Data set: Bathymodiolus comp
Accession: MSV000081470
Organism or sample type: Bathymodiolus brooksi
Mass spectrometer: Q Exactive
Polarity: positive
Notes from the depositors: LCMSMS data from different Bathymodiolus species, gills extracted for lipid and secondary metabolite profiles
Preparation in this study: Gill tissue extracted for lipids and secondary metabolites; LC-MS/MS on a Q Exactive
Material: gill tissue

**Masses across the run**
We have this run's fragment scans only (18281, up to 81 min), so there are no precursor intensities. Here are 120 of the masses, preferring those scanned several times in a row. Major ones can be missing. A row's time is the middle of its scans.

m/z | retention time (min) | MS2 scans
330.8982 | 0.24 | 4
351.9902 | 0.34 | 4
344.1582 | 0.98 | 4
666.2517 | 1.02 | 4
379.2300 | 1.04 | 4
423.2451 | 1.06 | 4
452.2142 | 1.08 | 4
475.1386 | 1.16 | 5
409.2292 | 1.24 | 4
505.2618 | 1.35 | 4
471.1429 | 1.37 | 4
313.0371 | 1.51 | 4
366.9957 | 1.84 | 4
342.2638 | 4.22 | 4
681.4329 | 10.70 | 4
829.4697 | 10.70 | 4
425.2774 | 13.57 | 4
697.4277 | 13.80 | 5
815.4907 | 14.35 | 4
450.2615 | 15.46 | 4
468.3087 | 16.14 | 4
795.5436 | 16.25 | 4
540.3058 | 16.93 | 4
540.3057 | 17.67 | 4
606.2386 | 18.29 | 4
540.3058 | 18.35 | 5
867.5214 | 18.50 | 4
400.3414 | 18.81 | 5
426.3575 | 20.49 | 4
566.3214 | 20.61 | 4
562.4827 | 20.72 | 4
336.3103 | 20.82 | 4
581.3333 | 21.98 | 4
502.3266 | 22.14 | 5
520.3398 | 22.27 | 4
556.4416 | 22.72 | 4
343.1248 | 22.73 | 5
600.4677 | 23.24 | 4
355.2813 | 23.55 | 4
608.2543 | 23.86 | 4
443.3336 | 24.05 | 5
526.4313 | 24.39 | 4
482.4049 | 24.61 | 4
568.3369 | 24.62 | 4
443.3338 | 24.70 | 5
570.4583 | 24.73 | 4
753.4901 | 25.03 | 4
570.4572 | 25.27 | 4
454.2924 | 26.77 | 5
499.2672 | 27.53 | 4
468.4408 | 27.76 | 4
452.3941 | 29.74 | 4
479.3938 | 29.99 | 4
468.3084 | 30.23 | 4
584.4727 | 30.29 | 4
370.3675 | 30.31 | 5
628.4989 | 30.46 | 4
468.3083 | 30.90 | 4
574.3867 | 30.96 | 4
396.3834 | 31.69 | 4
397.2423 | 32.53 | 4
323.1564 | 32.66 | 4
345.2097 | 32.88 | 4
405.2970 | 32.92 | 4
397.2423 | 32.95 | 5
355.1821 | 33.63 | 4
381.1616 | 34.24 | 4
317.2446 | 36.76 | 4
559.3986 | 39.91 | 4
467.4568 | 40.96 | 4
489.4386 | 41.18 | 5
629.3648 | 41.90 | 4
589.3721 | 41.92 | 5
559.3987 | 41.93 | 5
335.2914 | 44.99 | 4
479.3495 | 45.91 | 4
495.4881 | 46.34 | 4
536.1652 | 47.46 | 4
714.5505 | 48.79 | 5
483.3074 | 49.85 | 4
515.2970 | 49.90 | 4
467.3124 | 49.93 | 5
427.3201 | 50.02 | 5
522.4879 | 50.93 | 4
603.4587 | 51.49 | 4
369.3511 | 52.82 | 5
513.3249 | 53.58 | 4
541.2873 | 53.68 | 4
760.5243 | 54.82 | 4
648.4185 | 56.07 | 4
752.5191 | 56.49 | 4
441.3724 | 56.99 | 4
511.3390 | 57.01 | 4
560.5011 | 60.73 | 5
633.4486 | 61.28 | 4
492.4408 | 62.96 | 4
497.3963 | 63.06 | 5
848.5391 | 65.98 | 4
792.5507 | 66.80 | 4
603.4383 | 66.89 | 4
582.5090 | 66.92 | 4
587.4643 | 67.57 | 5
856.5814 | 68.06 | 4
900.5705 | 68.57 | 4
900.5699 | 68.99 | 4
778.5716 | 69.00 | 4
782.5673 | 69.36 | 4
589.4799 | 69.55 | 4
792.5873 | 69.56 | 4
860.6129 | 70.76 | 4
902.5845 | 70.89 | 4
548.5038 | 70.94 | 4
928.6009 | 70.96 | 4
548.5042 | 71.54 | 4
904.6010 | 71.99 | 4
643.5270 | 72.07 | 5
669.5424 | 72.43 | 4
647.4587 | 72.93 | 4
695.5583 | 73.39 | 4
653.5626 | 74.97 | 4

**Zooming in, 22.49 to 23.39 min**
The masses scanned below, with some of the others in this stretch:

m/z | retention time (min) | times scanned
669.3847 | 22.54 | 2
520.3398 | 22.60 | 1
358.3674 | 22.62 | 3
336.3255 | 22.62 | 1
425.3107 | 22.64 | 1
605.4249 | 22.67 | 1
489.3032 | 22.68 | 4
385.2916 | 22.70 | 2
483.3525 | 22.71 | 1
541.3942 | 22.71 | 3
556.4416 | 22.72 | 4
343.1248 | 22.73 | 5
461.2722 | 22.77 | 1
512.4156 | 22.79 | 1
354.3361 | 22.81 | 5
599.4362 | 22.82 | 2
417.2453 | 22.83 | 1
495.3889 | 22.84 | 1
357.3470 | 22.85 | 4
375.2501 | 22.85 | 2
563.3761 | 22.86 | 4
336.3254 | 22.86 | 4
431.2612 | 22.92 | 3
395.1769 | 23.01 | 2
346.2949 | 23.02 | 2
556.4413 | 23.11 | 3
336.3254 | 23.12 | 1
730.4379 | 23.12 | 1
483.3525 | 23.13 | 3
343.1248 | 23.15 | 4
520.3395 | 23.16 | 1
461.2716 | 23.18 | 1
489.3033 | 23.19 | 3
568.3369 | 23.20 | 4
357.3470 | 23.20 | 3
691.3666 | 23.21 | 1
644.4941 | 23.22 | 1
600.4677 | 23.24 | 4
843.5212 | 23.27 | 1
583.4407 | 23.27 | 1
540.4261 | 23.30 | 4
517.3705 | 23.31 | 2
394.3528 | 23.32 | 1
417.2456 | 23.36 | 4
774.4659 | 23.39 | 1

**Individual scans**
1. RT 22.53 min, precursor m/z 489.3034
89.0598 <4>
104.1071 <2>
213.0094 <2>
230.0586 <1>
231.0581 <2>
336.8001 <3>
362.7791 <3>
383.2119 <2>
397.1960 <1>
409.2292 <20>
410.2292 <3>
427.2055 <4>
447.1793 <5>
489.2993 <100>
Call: By mass alone: 104.1071 C5H14NO+, 89.0598 C4H9O2+. Often a marker: 89.0598 (polyethylene glycol unit); isomers are possible. No formula scored well. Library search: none.

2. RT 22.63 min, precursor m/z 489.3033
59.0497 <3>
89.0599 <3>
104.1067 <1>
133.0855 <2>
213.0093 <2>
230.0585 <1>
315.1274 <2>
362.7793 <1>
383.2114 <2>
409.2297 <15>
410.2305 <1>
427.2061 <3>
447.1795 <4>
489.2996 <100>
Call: By mass alone: 89.0599 C4H9O2+, 59.0497 C3H7O+. Often a marker: 89.0599 (polyethylene glycol unit); isomers are possible. No formula scored well. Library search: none.

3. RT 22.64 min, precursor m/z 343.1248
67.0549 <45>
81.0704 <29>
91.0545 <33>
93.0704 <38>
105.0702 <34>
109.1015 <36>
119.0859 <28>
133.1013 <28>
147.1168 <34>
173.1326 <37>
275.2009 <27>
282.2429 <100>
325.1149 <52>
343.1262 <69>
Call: Neutral losses: H2O to 325.1149. By mass alone: 147.1168 C11H15+, 133.1013 C10H13+, 119.0859 C9H11+, 109.1015 C8H13+, 105.0702 C8H9+, 93.0704 C7H9+, 91.0545 C7H7+, 81.0704 C6H9+, 67.0549 C5H7+. Often a marker: 91.0545 (benzyl or tropylium); isomers are possible. No formula scored well. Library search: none.

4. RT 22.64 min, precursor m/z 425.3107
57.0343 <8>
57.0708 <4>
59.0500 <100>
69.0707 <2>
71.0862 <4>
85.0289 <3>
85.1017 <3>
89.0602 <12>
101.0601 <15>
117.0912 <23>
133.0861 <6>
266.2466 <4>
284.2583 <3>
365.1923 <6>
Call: Likely PPG (7), CC(O)COC(C)COC(C)COC(C)COC(C)COC(C)COC(C)CO (C21H44O8, [M+H]+). Confidence 0.71.
Ranked candidates for C21H44O8 [M+H]+:
  0.71 PPG (7), CC(O)COC(C)COC(C)COC(C)COC(C)COC(C)COC(C)CO
  0.29 something else
Annotated peaks:
  57.0343 C3H5O+
  59.0500 C3H7O+
  89.0602 C4H9O2+ from *COC(C)CO
  101.0601 C5H9O2+
  117.0912 C6H13O2+
  133.0861 C6H13O3+

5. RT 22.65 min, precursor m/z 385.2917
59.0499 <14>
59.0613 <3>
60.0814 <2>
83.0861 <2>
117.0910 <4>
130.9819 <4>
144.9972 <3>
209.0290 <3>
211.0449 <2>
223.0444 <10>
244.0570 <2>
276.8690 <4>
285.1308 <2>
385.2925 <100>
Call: Ion formula C20H42NaO5+; adduct and structure open. This ion alone may not settle the call.

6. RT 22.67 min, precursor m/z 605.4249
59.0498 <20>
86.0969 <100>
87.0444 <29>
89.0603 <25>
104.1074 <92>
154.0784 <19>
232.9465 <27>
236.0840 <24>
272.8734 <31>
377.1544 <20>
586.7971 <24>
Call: By mass alone: 104.1074 C5H14NO+, 89.0603 C4H9O2+, 87.0444 C4H7O2+, 86.0969 C5H12N+, 59.0498 C3H7O+. Often a marker: 104.1074 (choline), 89.0603 (polyethylene glycol unit), 86.0969 (leucine or isoleucine immonium); isomers are possible. No formula scored well. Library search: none.

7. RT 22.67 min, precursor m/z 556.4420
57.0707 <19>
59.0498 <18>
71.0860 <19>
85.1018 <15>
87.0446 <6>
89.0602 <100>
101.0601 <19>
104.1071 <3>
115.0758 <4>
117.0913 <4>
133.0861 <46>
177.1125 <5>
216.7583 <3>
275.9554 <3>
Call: [M+NH4]+ of C28H58O9; probably Octaethylene glycol monododecyl ether, CCCCCCCCCCCCOCCOCCOCCOCCOCCOCCOCCOCCO or a near isomer. Confidence 0.73. Likely class: Organooxygen compounds.
Annotated peaks:
  57.0707 C4H9+
  59.0498 C3H7O+
  71.0860 C5H11+
  85.1018 C6H13+
  87.0446 C4H7O2+
  89.0602 C4H9O2+
  101.0601 C5H9O2+
  115.0758 C6H11O2+
  117.0913 C6H13O2+
  133.0861 C6H13O3+
  177.1125 C8H17O4+

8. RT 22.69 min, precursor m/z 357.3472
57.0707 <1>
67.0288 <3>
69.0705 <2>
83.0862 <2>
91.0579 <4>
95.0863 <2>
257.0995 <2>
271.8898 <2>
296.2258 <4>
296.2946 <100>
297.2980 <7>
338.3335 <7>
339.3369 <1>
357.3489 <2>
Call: Tentative composition C21H45N2O2+.

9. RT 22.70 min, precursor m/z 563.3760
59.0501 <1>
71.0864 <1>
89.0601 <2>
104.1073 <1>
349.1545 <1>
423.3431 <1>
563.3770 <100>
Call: [M+Na]+ of C27H56O10; best candidate, uncertain: PPG (9), CC(O)COC(C)COC(C)COC(C)COC(C)COC(C)COC(C)COC(C)COC(C)CO. Confidence 0.69. Likely class: Organooxygen compounds. This ion alone may not settle the call.
Annotated peaks:
  59.0501 C3H7O+
  71.0864 C5H11+
  89.0601 C4H9O2+
  563.3770 precursor

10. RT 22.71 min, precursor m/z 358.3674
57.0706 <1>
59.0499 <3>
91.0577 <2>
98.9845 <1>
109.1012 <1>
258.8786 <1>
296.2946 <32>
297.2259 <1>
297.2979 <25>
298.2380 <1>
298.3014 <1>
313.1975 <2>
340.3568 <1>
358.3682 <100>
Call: Ion formula C22H48NO2+; adduct and structure open.

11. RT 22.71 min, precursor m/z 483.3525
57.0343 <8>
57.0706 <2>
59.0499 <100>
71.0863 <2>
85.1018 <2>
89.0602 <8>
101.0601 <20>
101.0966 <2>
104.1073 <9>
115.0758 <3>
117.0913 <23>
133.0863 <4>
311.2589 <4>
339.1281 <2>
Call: Ion C24H51O9+, likely [M+H]+ of C24H50O9; structure open. Confidence 0.85. Likely class: Organooxygen compounds.
Annotated peaks:
  57.0343 C3H5O+
  59.0499 C3H7O+
  89.0602 C4H9O2+
  101.0601 C5H9O2+
  117.0913 C6H13O2+

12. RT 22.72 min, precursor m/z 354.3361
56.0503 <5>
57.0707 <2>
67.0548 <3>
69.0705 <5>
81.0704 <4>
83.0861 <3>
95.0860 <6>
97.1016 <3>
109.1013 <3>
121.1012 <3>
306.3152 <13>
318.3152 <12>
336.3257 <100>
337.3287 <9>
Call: Ion formula C22H44NO2+; adduct and structure open.

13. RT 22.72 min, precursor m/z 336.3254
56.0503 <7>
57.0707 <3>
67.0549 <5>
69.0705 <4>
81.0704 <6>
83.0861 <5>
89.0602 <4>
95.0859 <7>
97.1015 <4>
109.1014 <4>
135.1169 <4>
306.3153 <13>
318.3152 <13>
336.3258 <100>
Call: Ion formula C22H42NO+; adduct and structure open. Confidence 0.99.
Annotated peaks:
  56.0503 C3H6N+
  57.0707 C4H9+
  67.0549 C5H7+
  69.0705 C5H9+
  81.0704 C6H9+
  83.0861 C6H11+
  95.0859 C7H11+
  97.1015 C7H13+
  109.1014 C8H13+
  135.1169 C10H15+
  336.3258 precursor

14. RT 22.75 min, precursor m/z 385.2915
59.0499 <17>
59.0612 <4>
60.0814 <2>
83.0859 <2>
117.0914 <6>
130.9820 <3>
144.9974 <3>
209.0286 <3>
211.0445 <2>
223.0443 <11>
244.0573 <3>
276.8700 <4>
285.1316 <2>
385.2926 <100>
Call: By mass alone: 117.0914 C6H13O2+, 83.0859 C6H11+, 60.0814 C3H10N+. No formula scored well. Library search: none.

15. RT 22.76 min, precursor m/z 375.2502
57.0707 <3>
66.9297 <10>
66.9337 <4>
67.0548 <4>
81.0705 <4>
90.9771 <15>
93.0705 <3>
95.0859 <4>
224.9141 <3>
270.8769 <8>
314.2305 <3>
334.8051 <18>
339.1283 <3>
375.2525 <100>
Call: Ion formula C21H36NaO4+; adduct and structure open. This ion alone may not settle the call.

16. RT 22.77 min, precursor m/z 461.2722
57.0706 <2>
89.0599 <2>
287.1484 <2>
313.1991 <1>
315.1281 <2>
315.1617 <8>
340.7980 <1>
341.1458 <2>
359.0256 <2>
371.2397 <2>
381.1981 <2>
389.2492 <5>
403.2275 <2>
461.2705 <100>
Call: By mass alone: 89.0599 C4H9O2+. Often a marker: 89.0599 (polyethylene glycol unit); isomers are possible. No formula scored well. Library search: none.

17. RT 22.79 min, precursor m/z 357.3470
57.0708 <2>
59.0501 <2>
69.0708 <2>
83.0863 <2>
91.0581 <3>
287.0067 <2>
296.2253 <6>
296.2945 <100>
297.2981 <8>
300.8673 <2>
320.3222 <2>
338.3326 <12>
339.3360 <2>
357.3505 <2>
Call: Tentative composition C21H45N2O2+.

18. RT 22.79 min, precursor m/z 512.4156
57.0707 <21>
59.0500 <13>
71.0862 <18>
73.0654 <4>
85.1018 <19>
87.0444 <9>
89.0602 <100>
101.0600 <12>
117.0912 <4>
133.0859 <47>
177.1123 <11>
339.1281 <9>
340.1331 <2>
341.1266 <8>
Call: [M+NH4]+ of C26H54O8; a weak lead is Dodecylheptaglycol, CCCCCCCCCCCCOCCOCCOCCOCCOCCOCCOCCO or something close to it. Confidence 0.51. Likely class: Organooxygen compounds.
Annotated peaks:
  57.0707 C4H9+
  59.0500 C3H7O+
  71.0862 C5H11+
  73.0654 C4H9O+
  85.1018 C6H13+
  87.0444 C4H7O2+
  89.0602 C4H9O2+
  101.0600 C5H9O2+
  117.0912 C6H13O2+
  133.0859 C6H13O3+
  177.1123 C8H17O4+

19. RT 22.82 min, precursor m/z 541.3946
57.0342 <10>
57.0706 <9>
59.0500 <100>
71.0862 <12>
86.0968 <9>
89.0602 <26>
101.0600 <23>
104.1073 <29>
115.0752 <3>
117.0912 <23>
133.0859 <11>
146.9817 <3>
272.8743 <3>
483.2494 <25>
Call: [M+H]+ of C27H56O10; probably PPG (9), CC(O)COC(C)COC(C)COC(C)COC(C)COC(C)COC(C)COC(C)COC(C)CO or a near isomer. Confidence 0.74. Likely class: Organooxygen compounds.
Ranked candidates for C27H56O10 [M+H]+:
  0.35 PPG (9), CC(O)COC(C)COC(C)COC(C)COC(C)COC(C)COC(C)COC(C)COC(C)CO
  0.65 something else
Annotated peaks:
  57.0342 C3H5O+
  57.0706 C4H9+
  59.0500 C3H7O+
  71.0862 C5H11+
  89.0602 C4H9O2+
  101.0600 C5H9O2+
  117.0912 C6H13O2+
  133.0859 C6H13O3+

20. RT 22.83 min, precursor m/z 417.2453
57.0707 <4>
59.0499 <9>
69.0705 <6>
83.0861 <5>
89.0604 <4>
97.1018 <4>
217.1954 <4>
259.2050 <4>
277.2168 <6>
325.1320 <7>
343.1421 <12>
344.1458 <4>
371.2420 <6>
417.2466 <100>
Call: Neutral losses: CH2O2 to 371.2420. By mass alone: 97.1018 C7H13+, 89.0604 C4H9O2+, 83.0861 C6H11+, 69.0705 C5H9+. Often a marker: 89.0604 (polyethylene glycol unit); isomers are possible. No formula scored well. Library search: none.

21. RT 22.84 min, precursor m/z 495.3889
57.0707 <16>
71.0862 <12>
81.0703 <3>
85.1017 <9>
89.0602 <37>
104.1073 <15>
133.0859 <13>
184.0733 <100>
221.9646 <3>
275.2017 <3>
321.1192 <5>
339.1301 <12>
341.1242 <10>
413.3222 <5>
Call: Elutes with scan 18, and together they fit one molecule, C26H54O8, as [M+NH4]+ there and [M+H]+ here. Without that clue: By mass alone: 133.0859 C6H13O3+, 104.1073 C5H14NO+, 89.0602 C4H9O2+, 85.1017 C6H13+, 71.0862 C5H11+. Often a marker: 104.1073 (choline), 89.0602 (polyethylene glycol unit); isomers are possible. No formula scored well. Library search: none.

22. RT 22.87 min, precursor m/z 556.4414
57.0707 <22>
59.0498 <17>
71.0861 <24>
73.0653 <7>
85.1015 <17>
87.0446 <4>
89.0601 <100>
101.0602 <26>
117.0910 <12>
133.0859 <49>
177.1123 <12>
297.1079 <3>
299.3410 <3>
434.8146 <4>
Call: [M+NH4]+ of C28H58O9; probably Octaethylene glycol monododecyl ether, CCCCCCCCCCCCOCCOCCOCCOCCOCCOCCOCCOCCO or a near isomer. Confidence 0.72.
Annotated peaks:
  57.0707 C4H9+
  59.0498 C3H7O+
  71.0861 C5H11+
  73.0653 C4H9O+
  85.1015 C6H13+
  89.0601 C4H9O2+
  101.0602 C5H9O2+
  117.0910 C6H13O2+
  133.0859 C6H13O3+
  177.1123 C8H17O4+

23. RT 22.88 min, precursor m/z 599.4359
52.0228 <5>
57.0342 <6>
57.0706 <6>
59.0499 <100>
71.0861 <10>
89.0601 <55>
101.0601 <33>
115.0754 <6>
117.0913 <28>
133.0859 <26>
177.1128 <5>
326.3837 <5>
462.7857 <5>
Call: [M+H]+ of C30H62O11; a weak lead is CC(O)COC(C)COC(C)COC(C)COC(C)COCC(C)OCC(C)OCC(C)OCC(C)OCC(C)O or something close to it. Confidence 0.52.
Annotated peaks:
  57.0342 C3H5O+
  57.0706 C4H9+
  59.0499 C3H7O+
  71.0861 C5H11+
  89.0601 C4H9O2+
  101.0601 C5H9O2+
  115.0754 C6H11O2+
  117.0913 C6H13O2+
  133.0859 C6H13O3+
  177.1128 C8H17O4+

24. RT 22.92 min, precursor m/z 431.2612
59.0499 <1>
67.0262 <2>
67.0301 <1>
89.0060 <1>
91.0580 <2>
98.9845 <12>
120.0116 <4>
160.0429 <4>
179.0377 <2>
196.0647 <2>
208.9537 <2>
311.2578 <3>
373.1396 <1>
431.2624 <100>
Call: No formula scored well. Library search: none.

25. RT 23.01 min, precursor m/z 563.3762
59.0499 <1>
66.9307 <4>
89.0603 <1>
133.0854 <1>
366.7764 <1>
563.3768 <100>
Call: Ion formula C27H56NaO10+; adduct and structure open. This ion alone may not settle the call.

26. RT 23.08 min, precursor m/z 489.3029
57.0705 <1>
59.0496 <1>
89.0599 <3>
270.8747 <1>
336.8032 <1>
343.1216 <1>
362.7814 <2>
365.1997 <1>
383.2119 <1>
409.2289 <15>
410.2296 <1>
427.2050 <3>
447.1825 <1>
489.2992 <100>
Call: By mass alone: 89.0599 C4H9O2+, 59.0496 C3H7O+, 57.0705 C4H9+. Often a marker: 89.0599 (polyethylene glycol unit); isomers are possible. No formula scored well. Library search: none.

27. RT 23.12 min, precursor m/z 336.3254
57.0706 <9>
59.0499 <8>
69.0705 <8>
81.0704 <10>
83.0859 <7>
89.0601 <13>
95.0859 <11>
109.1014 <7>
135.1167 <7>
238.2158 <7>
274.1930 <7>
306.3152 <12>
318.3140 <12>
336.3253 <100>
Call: Tentative composition C22H42NO+. Confidence 0.81.
Annotated peaks:
  57.0706 C4H9+
  59.0499 C3H7O+
  69.0705 C5H9+
  81.0704 C6H9+
  83.0859 C6H11+
  95.0859 C7H11+
  109.1014 C8H13+
  135.1167 C10H15+
  336.3253 precursor

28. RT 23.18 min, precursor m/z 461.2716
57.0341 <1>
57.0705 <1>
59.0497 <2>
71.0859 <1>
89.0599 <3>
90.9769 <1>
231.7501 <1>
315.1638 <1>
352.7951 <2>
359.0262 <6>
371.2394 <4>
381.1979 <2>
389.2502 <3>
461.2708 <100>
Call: Ion C21H42NaO9+, likely [M+Na]+ of C21H42O9; structure open.

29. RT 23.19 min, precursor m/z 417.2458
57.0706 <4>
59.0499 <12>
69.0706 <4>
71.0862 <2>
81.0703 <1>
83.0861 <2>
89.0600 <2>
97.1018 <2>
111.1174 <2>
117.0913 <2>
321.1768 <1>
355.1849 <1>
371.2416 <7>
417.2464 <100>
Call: Neutral losses: CH2O2 to 371.2416. By mass alone: 117.0913 C6H13O2+, 111.1174 C8H15+, 97.1018 C7H13+, 89.0600 C4H9O2+, 83.0861 C6H11+, 81.0703 C6H9+, 71.0862 C5H11+, 69.0706 C5H9+. No formula scored well. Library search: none.

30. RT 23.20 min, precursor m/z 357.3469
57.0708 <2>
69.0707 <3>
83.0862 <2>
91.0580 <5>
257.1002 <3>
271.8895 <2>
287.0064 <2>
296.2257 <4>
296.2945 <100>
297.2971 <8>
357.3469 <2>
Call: Tentative composition C21H45N2O2+.

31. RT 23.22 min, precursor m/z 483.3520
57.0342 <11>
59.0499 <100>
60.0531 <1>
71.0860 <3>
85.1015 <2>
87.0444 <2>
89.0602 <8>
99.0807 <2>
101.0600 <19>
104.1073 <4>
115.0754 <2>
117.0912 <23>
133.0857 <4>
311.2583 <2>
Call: [M+H]+ of C24H50O9; best candidate, uncertain: PPG (8), CC(O)COC(C)COC(C)COC(C)COC(C)COC(C)COC(C)COC(C)CO. Confidence 0.58. Likely class: Organooxygen compounds.
Ranked candidates for C24H50O9 [M+H]+:
  0.58 PPG (8), CC(O)COC(C)COC(C)COC(C)COC(C)COC(C)COC(C)COC(C)CO
  0.42 something else
Annotated peaks:
  57.0342 C3H5O+
  59.0499 C3H7O+
  89.0602 C4H9O2+
  101.0600 C5H9O2+
  117.0912 C6H13O2+
  133.0857 C6H13O3+

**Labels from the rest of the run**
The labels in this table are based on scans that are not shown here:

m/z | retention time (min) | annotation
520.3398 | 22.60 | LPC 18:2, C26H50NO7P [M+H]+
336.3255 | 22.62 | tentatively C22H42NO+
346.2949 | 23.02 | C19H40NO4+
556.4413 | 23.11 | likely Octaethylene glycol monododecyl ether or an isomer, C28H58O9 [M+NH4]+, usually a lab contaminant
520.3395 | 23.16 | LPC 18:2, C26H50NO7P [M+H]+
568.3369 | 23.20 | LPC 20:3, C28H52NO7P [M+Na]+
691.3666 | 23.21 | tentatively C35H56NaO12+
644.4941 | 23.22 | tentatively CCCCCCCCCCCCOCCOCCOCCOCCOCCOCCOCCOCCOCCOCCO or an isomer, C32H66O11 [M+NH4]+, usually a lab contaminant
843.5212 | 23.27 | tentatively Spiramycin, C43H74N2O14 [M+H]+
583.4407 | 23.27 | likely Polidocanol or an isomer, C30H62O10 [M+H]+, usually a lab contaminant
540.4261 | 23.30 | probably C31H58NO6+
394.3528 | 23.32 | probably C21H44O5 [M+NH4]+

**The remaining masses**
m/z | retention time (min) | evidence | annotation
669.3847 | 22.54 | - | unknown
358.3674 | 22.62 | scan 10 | probably C22H48NO2+
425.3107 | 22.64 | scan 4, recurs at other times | likely PPG (7), C21H44O8 [M+H]+, usually a lab contaminant (perhaps background, or a peak's tail)
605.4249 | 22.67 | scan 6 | unknown
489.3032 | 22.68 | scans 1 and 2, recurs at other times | unknown (perhaps background, or a peak's tail)
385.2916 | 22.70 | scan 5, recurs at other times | probably C20H42NaO5+ (perhaps background, or a peak's tail)
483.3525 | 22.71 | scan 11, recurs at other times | probably C24H50O9 [M+H]+ (perhaps background, or a peak's tail)
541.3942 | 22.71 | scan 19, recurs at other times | likely PPG (9) or an isomer, C27H56O10 [M+H]+, usually a lab contaminant (perhaps background, or a peak's tail)
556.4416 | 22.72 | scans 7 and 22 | likely Octaethylene glycol monododecyl ether or an isomer, C28H58O9 [M+NH4]+, usually a lab contaminant
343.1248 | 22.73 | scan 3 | unknown
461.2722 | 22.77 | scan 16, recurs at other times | unknown (perhaps background, or a peak's tail)
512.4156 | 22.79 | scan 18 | tentatively Dodecylheptaglycol or an isomer, C26H54O8 [M+NH4]+, usually a lab contaminant
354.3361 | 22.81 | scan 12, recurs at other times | probably C22H44NO2+ (perhaps background, or a peak's tail)
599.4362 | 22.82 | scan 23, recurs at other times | tentatively CC(O)COC(C)COC(C)COC(C)COC(C)COCC(C)OCC(C)OCC(C)OCC(C)OCC(C)O or an isomer, C30H62O11 [M+H]+, usually a lab contaminant (perhaps background, or a peak's tail)
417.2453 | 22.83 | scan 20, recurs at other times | unknown (perhaps background, or a peak's tail)
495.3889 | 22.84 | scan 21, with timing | probably [M+H]+ of the molecule that gives 512.4156 (tentatively Dodecylheptaglycol or an isomer), usually a lab contaminant
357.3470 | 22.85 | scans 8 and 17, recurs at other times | tentatively C21H45N2O2+ (perhaps background, or a peak's tail)
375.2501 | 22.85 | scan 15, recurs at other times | probably C21H36NaO4+ (perhaps background, or a peak's tail)
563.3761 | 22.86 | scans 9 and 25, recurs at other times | tentatively PPG (9), C27H56O10 [M+Na]+, usually a lab contaminant (perhaps background, or a peak's tail)
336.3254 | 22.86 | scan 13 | C22H42NO+
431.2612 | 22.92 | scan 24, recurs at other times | unknown (perhaps background, or a peak's tail)
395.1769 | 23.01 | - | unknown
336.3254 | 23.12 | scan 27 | tentatively C22H42NO+
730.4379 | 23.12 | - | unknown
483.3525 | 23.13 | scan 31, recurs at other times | tentatively PPG (8), C24H50O9 [M+H]+, usually a lab contaminant (perhaps background, or a peak's tail)
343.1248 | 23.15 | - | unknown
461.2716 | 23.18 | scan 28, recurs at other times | probably C21H42O9 [M+Na]+ (perhaps background, or a peak's tail)
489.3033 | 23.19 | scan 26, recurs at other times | unknown (perhaps background, or a peak's tail)
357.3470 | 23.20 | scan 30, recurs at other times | tentatively C21H45N2O2+ (perhaps background, or a peak's tail)
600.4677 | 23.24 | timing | probably [M+NH4]+ of the molecule that gives 583.4407 (likely Polidocanol or an isomer), usually a lab contaminant
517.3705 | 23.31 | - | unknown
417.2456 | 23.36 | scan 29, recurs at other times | unknown (perhaps background, or a peak's tail)
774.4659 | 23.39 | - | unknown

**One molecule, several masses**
- At 22.79 min, 2 masses probably come from one molecule, tentatively Dodecylheptaglycol or an isomer (C26H54O8), usually a lab contaminant: 512.4156 [M+NH4]+ and 495.3889 [M+H]+.
- At 23.27 min, 2 masses probably come from one molecule, likely Polidocanol or an isomer (C30H62O10), usually a lab contaminant: 583.4407 [M+H]+ and 600.4677 [M+NH4]+.